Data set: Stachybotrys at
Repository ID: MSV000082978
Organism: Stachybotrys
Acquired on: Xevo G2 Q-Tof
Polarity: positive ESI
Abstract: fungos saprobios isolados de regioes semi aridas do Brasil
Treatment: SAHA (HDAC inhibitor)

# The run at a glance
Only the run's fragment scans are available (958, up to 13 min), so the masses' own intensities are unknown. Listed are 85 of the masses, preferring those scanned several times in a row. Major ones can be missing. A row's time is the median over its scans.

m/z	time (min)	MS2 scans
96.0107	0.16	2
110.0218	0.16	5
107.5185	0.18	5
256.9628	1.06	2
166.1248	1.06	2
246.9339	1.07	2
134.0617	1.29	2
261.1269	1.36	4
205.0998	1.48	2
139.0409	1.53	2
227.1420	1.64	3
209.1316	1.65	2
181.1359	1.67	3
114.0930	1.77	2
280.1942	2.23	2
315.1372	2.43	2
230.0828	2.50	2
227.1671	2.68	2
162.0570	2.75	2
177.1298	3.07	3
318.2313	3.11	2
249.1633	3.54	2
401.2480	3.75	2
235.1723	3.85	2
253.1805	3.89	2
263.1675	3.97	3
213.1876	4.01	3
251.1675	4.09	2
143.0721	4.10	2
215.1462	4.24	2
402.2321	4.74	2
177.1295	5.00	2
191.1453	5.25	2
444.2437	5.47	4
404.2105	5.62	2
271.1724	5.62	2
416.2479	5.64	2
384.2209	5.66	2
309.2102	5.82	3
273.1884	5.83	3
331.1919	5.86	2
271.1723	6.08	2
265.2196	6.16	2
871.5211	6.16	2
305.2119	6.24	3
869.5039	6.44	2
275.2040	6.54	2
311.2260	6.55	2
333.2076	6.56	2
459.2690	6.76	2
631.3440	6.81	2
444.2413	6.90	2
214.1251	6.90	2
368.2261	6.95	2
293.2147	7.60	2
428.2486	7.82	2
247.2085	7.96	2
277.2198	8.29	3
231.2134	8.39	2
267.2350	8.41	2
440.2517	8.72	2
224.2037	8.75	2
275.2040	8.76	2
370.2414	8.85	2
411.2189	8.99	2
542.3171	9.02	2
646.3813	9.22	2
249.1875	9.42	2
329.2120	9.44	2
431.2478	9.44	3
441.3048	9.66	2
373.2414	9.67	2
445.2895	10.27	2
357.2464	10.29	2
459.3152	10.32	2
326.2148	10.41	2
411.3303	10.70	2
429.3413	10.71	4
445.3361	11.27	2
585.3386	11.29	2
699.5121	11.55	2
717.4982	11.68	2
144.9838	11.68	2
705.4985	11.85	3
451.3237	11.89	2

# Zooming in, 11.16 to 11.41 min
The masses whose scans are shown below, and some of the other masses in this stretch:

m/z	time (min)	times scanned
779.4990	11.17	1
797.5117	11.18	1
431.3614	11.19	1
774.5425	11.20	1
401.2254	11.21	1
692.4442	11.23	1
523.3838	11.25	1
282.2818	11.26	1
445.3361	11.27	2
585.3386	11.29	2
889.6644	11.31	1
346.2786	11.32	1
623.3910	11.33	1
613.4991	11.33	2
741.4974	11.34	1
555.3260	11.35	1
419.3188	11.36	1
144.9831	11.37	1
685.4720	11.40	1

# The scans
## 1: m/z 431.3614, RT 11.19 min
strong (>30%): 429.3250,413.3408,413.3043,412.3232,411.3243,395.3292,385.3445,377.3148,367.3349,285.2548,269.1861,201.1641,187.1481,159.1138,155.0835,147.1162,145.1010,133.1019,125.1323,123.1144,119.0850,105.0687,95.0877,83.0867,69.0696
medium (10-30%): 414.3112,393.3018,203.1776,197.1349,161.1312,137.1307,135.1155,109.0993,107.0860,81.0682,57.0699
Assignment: Fragments with one fitting formula: 147.1162 C11H15+, 145.1010 C11H13+, 125.1323 C9H17+, 119.0850 C9H11+, 107.0860 C8H11+, 69.0696 C5H9+, 57.0699 C4H9+.

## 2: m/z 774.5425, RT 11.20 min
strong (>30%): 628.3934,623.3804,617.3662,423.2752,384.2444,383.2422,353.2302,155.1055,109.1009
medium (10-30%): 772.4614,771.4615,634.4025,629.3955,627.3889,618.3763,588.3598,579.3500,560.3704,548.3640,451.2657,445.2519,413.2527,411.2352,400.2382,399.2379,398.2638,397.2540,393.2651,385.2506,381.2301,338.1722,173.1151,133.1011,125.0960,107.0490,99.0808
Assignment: Fragments with one fitting formula: 109.1009 C8H13+, 99.0808 C6H11O+.

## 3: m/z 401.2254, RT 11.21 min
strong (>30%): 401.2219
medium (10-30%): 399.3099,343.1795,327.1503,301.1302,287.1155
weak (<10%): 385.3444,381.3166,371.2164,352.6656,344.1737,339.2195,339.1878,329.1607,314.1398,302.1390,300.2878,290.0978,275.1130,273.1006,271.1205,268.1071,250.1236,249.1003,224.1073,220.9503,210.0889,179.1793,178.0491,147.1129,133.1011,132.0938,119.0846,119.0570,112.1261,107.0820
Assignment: Fragments with one fitting formula: 119.0846 C9H11+.

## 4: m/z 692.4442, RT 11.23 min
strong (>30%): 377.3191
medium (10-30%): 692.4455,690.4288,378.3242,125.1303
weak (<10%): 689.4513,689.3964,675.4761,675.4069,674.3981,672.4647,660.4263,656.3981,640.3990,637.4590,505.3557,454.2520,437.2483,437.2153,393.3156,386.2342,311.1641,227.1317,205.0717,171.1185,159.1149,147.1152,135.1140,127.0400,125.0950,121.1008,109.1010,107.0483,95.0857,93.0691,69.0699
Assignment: Tentative composition C38H62NO10+. (p = 0.59).
Peak assignments:
- 675.4069: C38H59O10+
- 437.2153: C23H33O8+
- 393.3156: C28H41O+
- 386.2342: C23H32NO4+
- 377.3191: C28H41+
- 311.1641: C20H23O3+
- 125.0950: C8H13O+
- 109.1010: C8H13+
- 107.0483: C7H7O+
- 95.0857: C7H11+
- 93.0691: C7H9+
- 69.0699: C5H9+

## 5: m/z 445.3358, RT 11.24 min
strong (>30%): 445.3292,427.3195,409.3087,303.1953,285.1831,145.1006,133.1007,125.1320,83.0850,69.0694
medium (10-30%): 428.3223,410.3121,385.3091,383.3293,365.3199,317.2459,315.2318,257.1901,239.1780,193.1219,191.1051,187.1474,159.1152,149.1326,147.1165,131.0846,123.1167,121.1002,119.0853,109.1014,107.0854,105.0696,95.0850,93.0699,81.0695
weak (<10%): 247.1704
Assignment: Ion C28H45O4+, likely [M+H]+ of C28H44O4; structure open. (p = 0.88).
Ranked candidates for C28H44O4 [M+H]+:
- 3beta,5alpha,9alpha-trihydroxyergosta-7,22-dien-6-one, CC(C)C(C)C=CC(C)C1CCC2C3=CC(=O)C4(O)CC(O)CCC4(C)C3(O)CCC21C (0.33)
- CC(C)C(C)C=CC(C)C1CCC2C3(CCC12C)CC(=O)C1(O)CC(O)CCC1(C)C3=O (0.08)
- CC(C)C(C)C=CC(C)C1CCC2C1(C)CCC1C23OOC2(C=C3O)CC(O)CCC12C (0.07)
- 5,9-Epidioxy-3-hydroxyergost-7-en-6-one, CC(C)C(C)CCC(C)C1CCC2C3=CC(=O)C45CC(O)CCC4(C)C3(CCC21C)OO5 (0.03)
- other (0.49)
Peak assignments:
- 445.3292: precursor
- 427.3195: C28H43O3+
- 409.3087: C28H41O2+
- 385.3091: C26H41O2+
- 383.3293: C27H43O+
- 365.3199: C27H41+
- 317.2459: C21H33O2+
- 315.2318: C21H31O2+
- 303.1953: C19H27O3+
- 285.1831: C19H25O2+
- 257.1901: C18H25O+
- 247.1704: C16H23O2+
- 239.1780: C18H23+
- 193.1219: C12H17O2+
- 191.1051: C12H15O2+
- 187.1474: C14H19+
- 149.1326: C11H17+
- 147.1165: C11H15+
- 145.1006: C11H13+
- 131.0846: C10H11+
- 125.1320: C9H17+
- 123.1167: C9H15+
- 119.0853: C9H11+
- 109.1014: C8H13+
- 107.0854: C8H11+
- 105.0696: C8H9+
- 95.0850: C7H11+
- 93.0699: C7H9+
- 83.0850: C6H11+
- 81.0695: C6H9+
- 69.0694: C5H9+

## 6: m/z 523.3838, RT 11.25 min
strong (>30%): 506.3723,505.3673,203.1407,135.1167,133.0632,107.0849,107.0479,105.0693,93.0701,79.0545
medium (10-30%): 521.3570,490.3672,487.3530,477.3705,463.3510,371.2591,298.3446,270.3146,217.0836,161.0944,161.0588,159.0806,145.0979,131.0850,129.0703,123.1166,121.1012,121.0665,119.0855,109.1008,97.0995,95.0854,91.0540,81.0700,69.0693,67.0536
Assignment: Tentative composition C34H51O4+. (p = 0.73).
Peak assignments:
- 505.3673: C34H49O3+
- 487.3530: C34H47O2+
- 477.3705: C33H49O2+
- 371.2591: C24H35O3+
- 161.0588: C10H9O2+
- 159.0806: C11H11O+
- 135.1167: C10H15+
- 131.0850: C10H11+
- 129.0703: C10H9+
- 123.1166: C9H15+
- 119.0855: C9H11+
- 109.1008: C8H13+
- 107.0849: C8H11+
- 107.0479: C7H7O+
- 105.0693: C8H9+
- 95.0854: C7H11+
- 93.0701: C7H9+
- 91.0540: C7H7+
- 81.0700: C6H9+
- 79.0545: C6H7+
- 69.0693: C5H9+
- 67.0536: C5H7+

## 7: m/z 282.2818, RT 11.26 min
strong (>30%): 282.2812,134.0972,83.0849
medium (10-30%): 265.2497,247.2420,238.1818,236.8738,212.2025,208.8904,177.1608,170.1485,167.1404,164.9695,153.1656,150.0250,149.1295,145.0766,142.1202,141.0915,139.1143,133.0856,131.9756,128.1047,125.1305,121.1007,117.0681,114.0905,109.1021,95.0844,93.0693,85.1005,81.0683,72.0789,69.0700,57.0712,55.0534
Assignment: The ion is C18H36NO+.

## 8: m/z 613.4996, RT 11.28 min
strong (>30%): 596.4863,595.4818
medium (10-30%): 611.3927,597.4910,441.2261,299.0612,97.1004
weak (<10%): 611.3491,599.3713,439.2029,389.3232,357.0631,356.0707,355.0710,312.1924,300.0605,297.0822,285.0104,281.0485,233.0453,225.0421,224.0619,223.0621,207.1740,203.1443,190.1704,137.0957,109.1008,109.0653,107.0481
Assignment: Mass differences fit H2O to 595.4818. Fragments with one fitting formula: 109.1008 C8H13+, 97.1004 C7H13+.

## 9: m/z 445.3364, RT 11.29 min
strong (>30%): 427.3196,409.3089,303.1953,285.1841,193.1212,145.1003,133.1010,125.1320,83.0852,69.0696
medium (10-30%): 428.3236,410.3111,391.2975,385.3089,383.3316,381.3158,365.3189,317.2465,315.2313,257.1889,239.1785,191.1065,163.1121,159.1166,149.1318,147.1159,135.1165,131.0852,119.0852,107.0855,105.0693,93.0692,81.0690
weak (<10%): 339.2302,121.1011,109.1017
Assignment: Ion C28H45O4+, likely [M+H]+ of C28H44O4; structure open. (p = 0.80).
Peak assignments:
- 427.3196: C28H43O3+
- 409.3089: C28H41O2+
- 391.2975: C28H39O+
- 385.3089: C26H41O2+
- 383.3316: C27H43O+
- 381.3158: C27H41O+
- 365.3189: C27H41+
- 317.2465: C21H33O2+
- 315.2313: C21H31O2+
- 303.1953: C19H27O3+
- 285.1841: C19H25O2+
- 257.1889: C18H25O+
- 239.1785: C18H23+
- 193.1212: C12H17O2+
- 191.1065: C12H15O2+
- 163.1121: C11H15O+
- 159.1166: C12H15+
- 149.1318: C11H17+
- 147.1159: C11H15+
- 145.1003: C11H13+
- 135.1165: C10H15+
- 131.0852: C10H11+
- 125.1320: C9H17+
- 119.0852: C9H11+
- 109.1017: C8H13+
- 107.0855: C8H11+
- 105.0693: C8H9+
- 93.0692: C7H9+
- 83.0852: C6H11+
- 81.0690: C6H9+
- 69.0696: C5H9+

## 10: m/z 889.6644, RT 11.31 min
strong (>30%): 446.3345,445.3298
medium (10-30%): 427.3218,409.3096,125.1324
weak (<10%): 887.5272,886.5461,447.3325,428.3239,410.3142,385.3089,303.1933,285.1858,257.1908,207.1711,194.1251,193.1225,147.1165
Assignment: Appears at about the same time as scan 5, and the two masses fit one molecule, C28H44O4, as [M+H]+ there and [2M+H]+ here. That would make the ion C56H89O8+.
Peak assignments:
- 445.3298: C28H45O4+
- 427.3218: C28H43O3+
- 409.3096: C28H41O2+
- 303.1933: C19H27O3+
- 285.1858: C19H25O2+
- 257.1908: C18H25O+
- 125.1324: C9H17+

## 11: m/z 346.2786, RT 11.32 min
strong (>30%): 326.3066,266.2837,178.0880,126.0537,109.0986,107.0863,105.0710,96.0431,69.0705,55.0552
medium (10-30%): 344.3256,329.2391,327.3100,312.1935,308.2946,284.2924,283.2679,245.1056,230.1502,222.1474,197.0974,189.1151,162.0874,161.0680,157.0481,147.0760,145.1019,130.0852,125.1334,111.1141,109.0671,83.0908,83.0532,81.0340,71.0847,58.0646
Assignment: Fragments with one fitting formula: 145.1019 C11H13+, 107.0863 C8H11+, 81.0340 C5H5O+, 71.0847 C5H11+, 69.0705 C5H9+, 58.0646 C3H8N+, 55.0552 C4H7+.

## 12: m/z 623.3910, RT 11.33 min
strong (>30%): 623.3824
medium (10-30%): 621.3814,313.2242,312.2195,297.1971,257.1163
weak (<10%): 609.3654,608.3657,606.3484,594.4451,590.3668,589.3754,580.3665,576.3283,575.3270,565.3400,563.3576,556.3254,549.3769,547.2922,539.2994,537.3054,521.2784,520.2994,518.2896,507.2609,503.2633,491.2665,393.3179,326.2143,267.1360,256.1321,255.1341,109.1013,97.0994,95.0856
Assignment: Fragments with one fitting formula: 109.1013 C8H13+, 95.0856 C7H11+.

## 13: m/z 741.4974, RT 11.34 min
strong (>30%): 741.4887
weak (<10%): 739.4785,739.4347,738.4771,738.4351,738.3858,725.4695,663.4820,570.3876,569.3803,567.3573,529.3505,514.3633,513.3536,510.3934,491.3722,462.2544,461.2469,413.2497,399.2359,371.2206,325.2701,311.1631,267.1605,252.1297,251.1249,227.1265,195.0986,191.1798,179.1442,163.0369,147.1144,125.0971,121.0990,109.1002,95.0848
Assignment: Formula candidates: C42H70NaO9+, score 0.13. Fragments with one fitting formula: 95.0848 C7H11+.

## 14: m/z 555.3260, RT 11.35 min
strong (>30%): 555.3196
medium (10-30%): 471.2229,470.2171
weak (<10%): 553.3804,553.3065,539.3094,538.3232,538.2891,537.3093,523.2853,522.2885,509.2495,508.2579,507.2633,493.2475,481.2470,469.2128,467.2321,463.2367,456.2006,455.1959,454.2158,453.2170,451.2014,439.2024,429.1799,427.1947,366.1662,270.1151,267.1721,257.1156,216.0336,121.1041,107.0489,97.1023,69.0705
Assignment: Mass differences fit H2O to 537.3093. Fragments with one fitting formula: 69.0705 C5H9+.

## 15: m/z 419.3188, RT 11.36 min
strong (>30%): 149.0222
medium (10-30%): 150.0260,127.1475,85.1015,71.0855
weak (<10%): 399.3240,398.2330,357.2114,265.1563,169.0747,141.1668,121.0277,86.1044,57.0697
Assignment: Ion C26H43O4+, likely [M+H]+ of C26H42O4; structure open. (p = 0.74).
Ranked candidates for C26H42O4 [M+H]+:
- Maxacalcitol, C=C1C(=CC=C2CCCC3(C)C2CCC3C(C)OCCC(C)(C)O)CC(O)CC1O (0.22)
- Diisononyl phthalate, CC(C)CCCCCCOC(=O)c1ccccc1C(=O)OCCCCCCC(C)C (0.06)
- Octyl decyl phthalate, CCCCCCCCCCOC(=O)c1ccccc1C(=O)OCCCCCCCC (0.04)
- other (0.68)
Peak assignments:
- 149.0222: C8H5O3+
- 127.1475: C9H19+
- 121.0277: C7H5O2+
- 85.1015: C6H13+
- 71.0855: C5H11+
- 57.0697: C4H9+

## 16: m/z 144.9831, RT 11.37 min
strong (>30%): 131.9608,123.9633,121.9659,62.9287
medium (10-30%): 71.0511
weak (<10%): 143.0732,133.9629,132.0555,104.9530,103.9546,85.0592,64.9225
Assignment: Likely inorganic or metal-containing ion. (p = 0.80)

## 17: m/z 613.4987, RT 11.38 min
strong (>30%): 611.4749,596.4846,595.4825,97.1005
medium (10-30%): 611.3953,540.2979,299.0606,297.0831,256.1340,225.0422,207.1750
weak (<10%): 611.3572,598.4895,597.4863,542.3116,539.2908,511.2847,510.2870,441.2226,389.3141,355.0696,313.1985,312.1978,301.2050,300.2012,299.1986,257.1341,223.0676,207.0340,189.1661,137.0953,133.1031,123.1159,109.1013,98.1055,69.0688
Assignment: Mass differences fit H2O to 595.4825. Fragments with one fitting formula: 109.1013 C8H13+, 97.1005 C7H13+.

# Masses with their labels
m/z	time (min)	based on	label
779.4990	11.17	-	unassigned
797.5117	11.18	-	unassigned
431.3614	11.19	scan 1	unassigned
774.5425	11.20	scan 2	unassigned
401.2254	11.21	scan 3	unassigned
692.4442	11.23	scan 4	tentatively C38H62NO10+
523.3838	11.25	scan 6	tentatively C34H51O4+
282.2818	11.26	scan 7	probably C18H36NO+
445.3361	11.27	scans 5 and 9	probably C28H44O4 [M+H]+
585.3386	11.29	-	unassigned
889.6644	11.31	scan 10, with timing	probably [2M+H]+ of the molecule that gives 445.3361 (C28H44O4)
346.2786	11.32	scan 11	unassigned
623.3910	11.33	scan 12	unassigned
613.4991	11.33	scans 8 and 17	unassigned
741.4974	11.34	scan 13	unassigned
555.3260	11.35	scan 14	unassigned
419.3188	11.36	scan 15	probably C26H42O4 [M+H]+
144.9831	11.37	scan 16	probably an inorganic or metal-containing ion
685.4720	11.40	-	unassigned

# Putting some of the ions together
- At 11.27 min, 2 masses probably come from one molecule, C28H44O4: 445.3361 [M+H]+ and 889.6644 [2M+H]+.